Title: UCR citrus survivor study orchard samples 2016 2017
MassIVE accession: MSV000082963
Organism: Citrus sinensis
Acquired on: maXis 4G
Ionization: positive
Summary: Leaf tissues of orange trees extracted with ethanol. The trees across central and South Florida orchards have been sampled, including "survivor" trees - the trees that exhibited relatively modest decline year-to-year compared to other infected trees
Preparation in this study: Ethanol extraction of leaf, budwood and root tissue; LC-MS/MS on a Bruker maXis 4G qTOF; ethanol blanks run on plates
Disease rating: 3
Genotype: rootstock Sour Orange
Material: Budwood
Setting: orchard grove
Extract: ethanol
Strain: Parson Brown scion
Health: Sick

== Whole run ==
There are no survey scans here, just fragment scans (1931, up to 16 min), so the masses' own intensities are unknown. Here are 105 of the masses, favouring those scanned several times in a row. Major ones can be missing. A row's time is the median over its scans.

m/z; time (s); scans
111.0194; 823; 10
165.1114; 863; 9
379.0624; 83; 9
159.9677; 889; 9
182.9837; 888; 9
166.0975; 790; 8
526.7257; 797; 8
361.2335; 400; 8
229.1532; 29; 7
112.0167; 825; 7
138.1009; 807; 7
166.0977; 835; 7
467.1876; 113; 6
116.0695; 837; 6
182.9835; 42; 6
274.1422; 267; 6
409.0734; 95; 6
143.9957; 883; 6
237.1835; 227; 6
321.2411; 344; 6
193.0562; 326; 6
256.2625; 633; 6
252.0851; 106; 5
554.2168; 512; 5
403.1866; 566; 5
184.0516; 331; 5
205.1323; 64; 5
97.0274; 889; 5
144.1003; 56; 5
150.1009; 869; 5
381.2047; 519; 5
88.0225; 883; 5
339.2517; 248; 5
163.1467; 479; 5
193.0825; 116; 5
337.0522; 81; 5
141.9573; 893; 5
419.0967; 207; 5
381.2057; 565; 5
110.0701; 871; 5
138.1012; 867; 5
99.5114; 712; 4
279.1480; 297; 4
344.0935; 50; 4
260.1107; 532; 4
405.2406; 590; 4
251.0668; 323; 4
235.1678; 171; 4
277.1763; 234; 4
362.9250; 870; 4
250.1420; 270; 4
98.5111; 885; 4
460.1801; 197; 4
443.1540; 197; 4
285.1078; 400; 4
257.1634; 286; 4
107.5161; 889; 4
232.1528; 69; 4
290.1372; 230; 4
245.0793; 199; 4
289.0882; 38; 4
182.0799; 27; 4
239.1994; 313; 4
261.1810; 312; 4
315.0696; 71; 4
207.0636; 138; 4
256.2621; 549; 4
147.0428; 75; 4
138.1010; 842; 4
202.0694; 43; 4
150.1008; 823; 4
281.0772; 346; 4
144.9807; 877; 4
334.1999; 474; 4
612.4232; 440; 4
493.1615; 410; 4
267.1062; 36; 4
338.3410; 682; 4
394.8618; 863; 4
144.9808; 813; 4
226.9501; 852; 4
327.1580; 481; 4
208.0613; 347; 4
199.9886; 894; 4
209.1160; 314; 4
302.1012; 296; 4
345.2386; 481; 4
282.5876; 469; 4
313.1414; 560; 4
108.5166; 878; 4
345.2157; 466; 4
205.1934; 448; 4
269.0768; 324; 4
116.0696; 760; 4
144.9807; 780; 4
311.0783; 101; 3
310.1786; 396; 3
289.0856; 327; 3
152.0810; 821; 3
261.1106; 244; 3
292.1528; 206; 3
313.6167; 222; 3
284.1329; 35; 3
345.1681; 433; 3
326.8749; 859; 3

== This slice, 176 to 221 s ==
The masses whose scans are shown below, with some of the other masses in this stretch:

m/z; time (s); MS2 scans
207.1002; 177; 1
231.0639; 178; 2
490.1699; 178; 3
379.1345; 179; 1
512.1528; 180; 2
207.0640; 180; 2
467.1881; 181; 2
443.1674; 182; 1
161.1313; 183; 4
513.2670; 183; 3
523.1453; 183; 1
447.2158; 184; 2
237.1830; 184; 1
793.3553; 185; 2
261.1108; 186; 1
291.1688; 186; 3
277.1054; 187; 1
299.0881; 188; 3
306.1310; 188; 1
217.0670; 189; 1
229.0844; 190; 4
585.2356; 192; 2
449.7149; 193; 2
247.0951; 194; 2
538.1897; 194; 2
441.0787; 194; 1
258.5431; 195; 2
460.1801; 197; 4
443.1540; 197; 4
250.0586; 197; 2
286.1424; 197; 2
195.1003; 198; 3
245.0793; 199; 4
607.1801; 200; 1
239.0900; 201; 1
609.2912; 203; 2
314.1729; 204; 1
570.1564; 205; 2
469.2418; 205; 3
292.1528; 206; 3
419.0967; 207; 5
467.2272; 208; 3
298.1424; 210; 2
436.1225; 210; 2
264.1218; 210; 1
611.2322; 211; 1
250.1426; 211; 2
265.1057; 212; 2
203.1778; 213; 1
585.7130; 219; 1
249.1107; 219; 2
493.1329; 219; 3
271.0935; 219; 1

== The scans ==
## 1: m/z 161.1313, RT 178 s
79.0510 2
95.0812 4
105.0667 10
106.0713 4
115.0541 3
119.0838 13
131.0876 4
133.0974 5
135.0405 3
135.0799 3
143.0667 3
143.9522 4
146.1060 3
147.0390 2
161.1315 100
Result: Mass differences fit C3H6 to 119.0838. Tentative composition C12H17+.

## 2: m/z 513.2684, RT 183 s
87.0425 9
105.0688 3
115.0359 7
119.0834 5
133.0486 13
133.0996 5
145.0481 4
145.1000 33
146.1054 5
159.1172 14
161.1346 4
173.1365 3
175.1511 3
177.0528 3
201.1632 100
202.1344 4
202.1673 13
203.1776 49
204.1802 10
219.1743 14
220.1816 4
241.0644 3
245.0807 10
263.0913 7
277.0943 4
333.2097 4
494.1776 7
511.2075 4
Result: Low-mass fragments fit 145.1000 C11H13+, 133.0996 C10H13+, 133.0486 C5H9O4+. Formula: undetermined. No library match.

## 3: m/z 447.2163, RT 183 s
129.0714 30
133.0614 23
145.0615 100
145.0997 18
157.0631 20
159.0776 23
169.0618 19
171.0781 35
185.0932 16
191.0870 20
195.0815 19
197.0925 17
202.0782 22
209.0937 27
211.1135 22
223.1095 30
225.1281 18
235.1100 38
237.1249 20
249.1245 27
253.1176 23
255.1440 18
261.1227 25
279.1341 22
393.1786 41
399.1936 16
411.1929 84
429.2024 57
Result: Low-mass fragments fit 145.0997 C11H13+. Formula: undetermined. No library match.

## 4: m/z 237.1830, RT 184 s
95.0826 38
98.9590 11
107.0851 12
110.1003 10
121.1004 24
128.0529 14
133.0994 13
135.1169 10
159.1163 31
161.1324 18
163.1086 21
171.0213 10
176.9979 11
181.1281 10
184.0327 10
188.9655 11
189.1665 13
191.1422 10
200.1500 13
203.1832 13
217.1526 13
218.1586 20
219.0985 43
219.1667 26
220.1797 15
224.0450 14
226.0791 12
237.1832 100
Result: Mass differences fit C2H6O to 191.1422. Fragments: 159.1163 C12H15+, 121.1004 C9H13+. Tentative composition C15H25O2+. Much of the strong signal is not assigned to this ion.

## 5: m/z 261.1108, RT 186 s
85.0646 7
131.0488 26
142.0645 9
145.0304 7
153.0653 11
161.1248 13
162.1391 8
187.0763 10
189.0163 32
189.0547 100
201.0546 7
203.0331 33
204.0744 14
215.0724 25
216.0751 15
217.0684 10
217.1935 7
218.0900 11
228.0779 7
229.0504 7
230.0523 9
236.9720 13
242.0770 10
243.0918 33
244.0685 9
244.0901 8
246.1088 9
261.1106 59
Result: Tentative composition C15H17O4+. Another ion of the same compound would help confirm this.

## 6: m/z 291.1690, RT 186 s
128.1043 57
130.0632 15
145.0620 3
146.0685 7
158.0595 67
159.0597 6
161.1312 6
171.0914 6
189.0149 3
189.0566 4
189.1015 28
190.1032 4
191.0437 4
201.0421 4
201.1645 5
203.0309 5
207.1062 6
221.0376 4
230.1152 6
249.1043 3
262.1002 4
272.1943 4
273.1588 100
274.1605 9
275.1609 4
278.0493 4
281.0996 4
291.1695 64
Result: Mass differences fit H2O to 273.1588. Peaks explained: 230.1152 C14H16NO2+, 189.1015 C11H13N2O+, 158.0595 C10H8NO+, 130.0632 C9H8N+. Tentative composition C16H23N2O3+.

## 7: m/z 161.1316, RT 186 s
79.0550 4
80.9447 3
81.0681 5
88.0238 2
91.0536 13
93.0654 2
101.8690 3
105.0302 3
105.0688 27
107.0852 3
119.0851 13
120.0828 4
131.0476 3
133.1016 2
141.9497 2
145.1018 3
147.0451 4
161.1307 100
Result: Mass differences fit C3H6 to 119.0851, C4H8 to 105.0688. Formula candidates: C12H17+, score 0.73. Assuming C12H17+: peaks explained: 119.0851 C9H11+, 105.0688 C8H9+, 91.0536 C7H7+. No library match.

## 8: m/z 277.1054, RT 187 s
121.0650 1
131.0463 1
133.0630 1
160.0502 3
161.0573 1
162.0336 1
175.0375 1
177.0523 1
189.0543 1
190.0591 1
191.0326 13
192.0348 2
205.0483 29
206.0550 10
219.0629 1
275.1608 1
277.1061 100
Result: Assigned ions: 205.0483 C11H9O4+, 191.0326 C10H7O4+. Ion C15H17O5+, likely [M+H]+ of C15H16O5; structure open.

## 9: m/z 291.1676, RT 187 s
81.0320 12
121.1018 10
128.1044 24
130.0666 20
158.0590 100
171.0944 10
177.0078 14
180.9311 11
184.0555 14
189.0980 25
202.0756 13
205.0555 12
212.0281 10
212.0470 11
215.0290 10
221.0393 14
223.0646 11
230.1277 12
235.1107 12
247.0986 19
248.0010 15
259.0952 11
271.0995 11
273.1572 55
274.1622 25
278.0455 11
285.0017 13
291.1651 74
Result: Mass differences fit H2O to 273.1572. Formula candidates: C16H23N2O3+, score 0.54. If right, neutral C16H22N2O3, [M+H]+. Assuming C16H23N2O3+: fragments: 273.1572 C16H21N2O2+, 158.0590 C10H8NO+, 81.0320 C5H5O+. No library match.

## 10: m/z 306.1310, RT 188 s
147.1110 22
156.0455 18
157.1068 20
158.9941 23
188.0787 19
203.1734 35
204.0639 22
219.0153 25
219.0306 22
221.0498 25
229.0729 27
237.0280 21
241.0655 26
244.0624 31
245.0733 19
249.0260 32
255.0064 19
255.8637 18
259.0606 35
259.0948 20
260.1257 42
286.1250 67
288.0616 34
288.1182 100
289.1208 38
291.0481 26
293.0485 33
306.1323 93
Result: Mass differences fit HF to 286.1250, CH2O2 to 260.1257. Low-mass fragments fit 157.1068 C6H13N4O+, 147.1110 C6H15N2O2+. Formula: undetermined. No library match.

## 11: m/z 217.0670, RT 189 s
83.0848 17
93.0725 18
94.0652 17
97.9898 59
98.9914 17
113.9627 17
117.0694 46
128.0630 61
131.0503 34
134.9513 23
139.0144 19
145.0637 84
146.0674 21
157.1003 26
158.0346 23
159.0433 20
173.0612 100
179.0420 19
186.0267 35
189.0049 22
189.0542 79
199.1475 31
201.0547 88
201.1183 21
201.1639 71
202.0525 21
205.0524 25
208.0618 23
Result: Low-mass fragments fit 157.1003 C12H13+, 117.0694 C9H9+. Formula: undetermined. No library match.

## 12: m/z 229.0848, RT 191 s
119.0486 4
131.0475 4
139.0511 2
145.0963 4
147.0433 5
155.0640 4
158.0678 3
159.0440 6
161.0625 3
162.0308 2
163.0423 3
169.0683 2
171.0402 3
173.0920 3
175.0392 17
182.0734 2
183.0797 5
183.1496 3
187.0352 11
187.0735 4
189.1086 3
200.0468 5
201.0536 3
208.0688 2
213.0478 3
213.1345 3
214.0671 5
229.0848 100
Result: Mass differences fit C2H4 to 201.0536, C2H2O to 187.0735, CH2O2 to 183.0797. Fragments: 187.0735 C12H11O2+, 183.0797 C13H11O+, 147.0433 C9H7O2+, 131.0475 C9H7O+. The ion is C14H13O3+.

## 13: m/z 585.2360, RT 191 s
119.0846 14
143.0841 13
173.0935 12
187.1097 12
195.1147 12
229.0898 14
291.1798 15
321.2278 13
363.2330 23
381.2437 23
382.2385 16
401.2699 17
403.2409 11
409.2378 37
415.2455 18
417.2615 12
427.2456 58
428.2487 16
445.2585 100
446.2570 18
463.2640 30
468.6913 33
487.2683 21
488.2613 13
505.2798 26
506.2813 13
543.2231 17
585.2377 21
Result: Mass differences fit C2H2O to 543.2231, SO3 to 505.2798. Low-mass fragments fit 143.0841 C11H11+, 119.0846 C9H11+. Formula: undetermined. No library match.

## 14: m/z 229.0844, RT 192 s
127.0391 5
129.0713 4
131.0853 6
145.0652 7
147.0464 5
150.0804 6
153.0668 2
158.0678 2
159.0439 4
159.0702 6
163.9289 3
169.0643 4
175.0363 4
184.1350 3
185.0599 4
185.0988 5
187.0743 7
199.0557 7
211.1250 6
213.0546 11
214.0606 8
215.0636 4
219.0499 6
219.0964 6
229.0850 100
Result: Mass differences fit C2H2O to 187.0743, C2H4O2 to 169.0643. Fragments: 187.0743 C12H11O2+, 131.0853 C10H11+. Ion C14H13O3+, likely [M+H]+ of C14H12O3; structure open.

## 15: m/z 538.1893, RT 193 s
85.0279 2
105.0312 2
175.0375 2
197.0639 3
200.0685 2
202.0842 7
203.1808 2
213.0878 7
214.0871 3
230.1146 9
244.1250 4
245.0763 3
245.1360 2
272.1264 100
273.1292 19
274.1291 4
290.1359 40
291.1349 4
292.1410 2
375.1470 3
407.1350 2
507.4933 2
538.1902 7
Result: Peaks explained: 290.1359 C16H20NO4+, 272.1264 C16H18NO3+, 230.1146 C14H16NO2+, 202.0842 C12H12NO2+. Tentative composition C25H32NO12+.

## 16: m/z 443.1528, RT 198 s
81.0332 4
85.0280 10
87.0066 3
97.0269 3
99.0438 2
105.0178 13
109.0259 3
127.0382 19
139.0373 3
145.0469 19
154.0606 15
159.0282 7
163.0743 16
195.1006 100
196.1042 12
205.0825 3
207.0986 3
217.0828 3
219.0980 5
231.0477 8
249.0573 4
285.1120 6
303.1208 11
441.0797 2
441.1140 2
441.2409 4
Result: Assigned product ions: 195.1006 C11H15O3+, 163.0743 C10H11O2+, 127.0382 C6H7O3+. Ion C20H27O11+, likely [M+H]+ of C20H26O11; structure open.

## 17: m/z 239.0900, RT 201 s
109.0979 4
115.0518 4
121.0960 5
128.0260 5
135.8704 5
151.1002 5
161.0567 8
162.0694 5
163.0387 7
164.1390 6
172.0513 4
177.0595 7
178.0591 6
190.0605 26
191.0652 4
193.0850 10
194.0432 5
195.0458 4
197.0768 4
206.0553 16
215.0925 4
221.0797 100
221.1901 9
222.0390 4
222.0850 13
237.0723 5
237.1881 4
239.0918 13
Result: Mass differences fit H2O to 221.0797. Peaks explained: 221.0797 C12H13O4+, 193.0850 C11H13O3+. Ion C12H15O5+, likely [M+H]+ of C12H14O5; structure open.
Candidates for C12H14O5 [M+H]+, with the chance of each:
  7% 3,4,5-Trimethoxycinnamic acid, COc1cc(C=CC(=O)O)cc(OC)c1OC
  5% 2, 3, 4-Trimethoxycinnamate, COc1ccc(C=CC(=O)O)c(OC)c1OC
  88% not listed

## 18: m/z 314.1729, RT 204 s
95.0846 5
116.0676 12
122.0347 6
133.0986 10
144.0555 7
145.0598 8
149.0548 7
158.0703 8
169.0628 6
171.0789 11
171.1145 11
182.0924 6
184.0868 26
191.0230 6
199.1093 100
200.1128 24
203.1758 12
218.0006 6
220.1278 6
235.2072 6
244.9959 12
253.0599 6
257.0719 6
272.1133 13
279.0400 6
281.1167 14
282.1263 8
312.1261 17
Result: Fragment formulas: 199.1093 C14H15O+, 171.1145 C13H15+, 171.0789 C12H11O+, 169.0628 C12H9O+. The ion is C19H24NO3+.

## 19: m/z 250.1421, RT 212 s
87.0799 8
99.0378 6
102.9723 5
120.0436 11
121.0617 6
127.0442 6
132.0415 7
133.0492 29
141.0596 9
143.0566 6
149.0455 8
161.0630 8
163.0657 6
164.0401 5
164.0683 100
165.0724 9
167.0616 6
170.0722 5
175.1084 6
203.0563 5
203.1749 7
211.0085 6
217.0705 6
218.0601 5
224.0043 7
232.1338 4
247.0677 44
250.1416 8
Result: Assigned ions: 164.0683 C9H10NO2+, 120.0436 C7H6NO+, 87.0799 C5H11O+. The ion is C14H20NO3+.

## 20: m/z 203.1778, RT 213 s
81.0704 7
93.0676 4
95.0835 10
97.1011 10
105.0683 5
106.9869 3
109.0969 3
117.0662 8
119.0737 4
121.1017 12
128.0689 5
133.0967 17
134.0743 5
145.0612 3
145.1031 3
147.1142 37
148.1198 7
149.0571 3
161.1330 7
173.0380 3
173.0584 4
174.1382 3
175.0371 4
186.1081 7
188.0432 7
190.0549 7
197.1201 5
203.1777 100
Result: Mass differences fit C4H8 to 147.1142. The ion is C15H23+.

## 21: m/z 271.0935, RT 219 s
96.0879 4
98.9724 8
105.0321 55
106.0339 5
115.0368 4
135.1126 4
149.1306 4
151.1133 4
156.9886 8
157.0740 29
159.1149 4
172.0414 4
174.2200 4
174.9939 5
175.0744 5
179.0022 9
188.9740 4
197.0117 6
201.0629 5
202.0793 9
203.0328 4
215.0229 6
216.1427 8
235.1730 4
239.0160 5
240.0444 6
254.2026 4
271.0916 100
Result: Tentative composition C14H16NaO4+. Another ion of the same compound would help confirm this.

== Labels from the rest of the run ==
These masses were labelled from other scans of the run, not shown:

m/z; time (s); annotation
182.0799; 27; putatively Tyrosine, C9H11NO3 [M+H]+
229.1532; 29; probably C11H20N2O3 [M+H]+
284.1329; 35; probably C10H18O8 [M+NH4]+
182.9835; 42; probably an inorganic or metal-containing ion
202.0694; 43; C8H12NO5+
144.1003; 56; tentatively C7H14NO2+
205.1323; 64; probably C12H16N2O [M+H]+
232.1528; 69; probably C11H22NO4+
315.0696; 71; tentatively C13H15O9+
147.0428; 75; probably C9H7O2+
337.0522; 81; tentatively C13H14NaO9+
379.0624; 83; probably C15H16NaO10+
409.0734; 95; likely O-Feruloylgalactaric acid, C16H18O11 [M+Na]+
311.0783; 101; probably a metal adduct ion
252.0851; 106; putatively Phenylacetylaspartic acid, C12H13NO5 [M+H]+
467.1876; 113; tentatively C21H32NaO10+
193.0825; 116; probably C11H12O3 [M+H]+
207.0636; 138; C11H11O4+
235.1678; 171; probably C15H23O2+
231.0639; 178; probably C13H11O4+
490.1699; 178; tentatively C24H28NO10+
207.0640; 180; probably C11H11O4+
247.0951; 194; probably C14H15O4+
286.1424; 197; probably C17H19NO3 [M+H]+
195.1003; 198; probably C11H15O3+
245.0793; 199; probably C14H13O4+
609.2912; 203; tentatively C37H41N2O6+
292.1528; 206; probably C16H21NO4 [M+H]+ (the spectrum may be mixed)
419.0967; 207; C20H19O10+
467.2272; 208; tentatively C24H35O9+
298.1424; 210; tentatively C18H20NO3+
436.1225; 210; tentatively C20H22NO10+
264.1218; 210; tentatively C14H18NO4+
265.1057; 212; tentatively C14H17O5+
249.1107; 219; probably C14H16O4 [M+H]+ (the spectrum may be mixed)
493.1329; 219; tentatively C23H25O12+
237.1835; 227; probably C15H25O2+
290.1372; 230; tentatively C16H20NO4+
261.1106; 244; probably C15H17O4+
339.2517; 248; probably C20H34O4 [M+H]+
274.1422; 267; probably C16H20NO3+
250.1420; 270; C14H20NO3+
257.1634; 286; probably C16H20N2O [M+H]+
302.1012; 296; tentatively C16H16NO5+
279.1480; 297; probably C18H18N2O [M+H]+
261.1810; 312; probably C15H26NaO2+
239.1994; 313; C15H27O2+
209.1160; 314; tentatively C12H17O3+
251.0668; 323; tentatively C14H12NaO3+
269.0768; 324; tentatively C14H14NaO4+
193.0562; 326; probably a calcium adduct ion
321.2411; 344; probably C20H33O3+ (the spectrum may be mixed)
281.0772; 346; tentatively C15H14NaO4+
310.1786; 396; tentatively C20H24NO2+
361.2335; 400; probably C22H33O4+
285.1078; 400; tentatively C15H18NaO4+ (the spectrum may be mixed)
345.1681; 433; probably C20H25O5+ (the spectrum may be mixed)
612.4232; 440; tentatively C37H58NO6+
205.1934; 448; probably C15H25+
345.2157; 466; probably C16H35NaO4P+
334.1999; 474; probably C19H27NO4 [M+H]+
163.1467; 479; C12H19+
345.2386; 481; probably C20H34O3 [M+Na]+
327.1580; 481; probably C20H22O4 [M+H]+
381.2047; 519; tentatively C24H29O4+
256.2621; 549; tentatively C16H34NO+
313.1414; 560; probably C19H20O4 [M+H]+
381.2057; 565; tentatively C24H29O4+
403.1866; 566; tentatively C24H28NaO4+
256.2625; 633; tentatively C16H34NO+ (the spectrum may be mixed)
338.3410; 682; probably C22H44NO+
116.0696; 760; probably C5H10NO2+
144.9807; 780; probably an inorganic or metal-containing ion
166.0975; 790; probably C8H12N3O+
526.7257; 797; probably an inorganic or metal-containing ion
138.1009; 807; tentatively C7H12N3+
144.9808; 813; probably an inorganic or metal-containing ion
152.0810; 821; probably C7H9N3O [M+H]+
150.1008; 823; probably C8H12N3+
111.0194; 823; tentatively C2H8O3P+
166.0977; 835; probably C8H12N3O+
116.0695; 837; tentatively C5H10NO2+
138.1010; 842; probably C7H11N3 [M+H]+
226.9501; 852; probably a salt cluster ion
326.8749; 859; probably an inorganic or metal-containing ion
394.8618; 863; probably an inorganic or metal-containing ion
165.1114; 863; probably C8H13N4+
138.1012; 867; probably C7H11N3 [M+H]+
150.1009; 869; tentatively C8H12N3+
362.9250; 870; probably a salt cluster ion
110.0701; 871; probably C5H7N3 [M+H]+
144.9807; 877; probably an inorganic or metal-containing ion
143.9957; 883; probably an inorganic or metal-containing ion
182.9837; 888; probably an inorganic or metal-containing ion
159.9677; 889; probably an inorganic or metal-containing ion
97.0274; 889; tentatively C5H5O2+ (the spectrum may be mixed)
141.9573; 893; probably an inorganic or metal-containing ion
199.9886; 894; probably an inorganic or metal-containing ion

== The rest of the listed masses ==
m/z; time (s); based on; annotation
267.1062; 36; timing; probably [M+H]+ of the molecule that gives 284.1329 (C10H18O8)
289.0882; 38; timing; probably [M+Na]+ of the molecule that gives 284.1329 (C10H18O8)
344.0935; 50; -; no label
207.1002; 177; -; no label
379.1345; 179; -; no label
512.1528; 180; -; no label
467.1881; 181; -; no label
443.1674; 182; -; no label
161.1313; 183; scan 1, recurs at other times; tentatively C12H17+ (perhaps background, or a peak's tail)
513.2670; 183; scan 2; no label
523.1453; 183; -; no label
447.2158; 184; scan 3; no label
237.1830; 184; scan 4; tentatively C15H25O2+ (the spectrum may be mixed)
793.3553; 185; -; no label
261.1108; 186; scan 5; tentatively C15H17O4+
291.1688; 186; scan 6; tentatively C16H23N2O3+
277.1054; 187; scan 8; probably C15H16O5 [M+H]+
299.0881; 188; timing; probably [M+Na]+ of the molecule that gives 277.1054 (C15H16O5)
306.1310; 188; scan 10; no label
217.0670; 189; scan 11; no label
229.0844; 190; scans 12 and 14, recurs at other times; probably C14H12O3 [M+H]+ (perhaps background, or a peak's tail)
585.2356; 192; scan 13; no label
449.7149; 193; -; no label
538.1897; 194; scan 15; tentatively C25H32NO12+
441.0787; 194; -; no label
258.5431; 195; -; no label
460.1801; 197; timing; probably [M+NH4]+ of the molecule that gives 443.1540 (C20H26O11)
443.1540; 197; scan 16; probably C20H26O11 [M+H]+
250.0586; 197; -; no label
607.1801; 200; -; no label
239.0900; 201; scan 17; probably C12H14O5 [M+H]+
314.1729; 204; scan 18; C19H24NO3+
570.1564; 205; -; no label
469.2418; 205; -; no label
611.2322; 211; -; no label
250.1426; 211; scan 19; C14H20NO3+
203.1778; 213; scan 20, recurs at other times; probably C15H23+ (perhaps background, or a peak's tail)
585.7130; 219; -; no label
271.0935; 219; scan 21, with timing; probably [M+Na]+ of the molecule that gives 249.1107 (C14H16O4)
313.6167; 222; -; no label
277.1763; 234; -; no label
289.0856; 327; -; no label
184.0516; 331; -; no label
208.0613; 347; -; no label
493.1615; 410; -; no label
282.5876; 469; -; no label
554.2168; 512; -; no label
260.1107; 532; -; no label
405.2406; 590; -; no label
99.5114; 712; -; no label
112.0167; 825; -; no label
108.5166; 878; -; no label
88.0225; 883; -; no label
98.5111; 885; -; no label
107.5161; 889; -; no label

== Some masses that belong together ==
- At 35 s, 3 masses probably come from one molecule, C10H18O8: 284.1329 [M+NH4]+, 267.1062 [M+H]+ and 289.0882 [M+Na]+.
- At 187 s, 2 masses probably come from one molecule, C15H16O5: 277.1054 [M+H]+ and 299.0881 [M+Na]+.
- At 197 s, 2 masses probably come from one molecule, C20H26O11: 443.1540 [M+H]+ and 460.1801 [M+NH4]+.
- At 219 s, 2 masses probably come from one molecule, C14H16O4: 249.1107 [M+H]+ and 271.0935 [M+Na]+.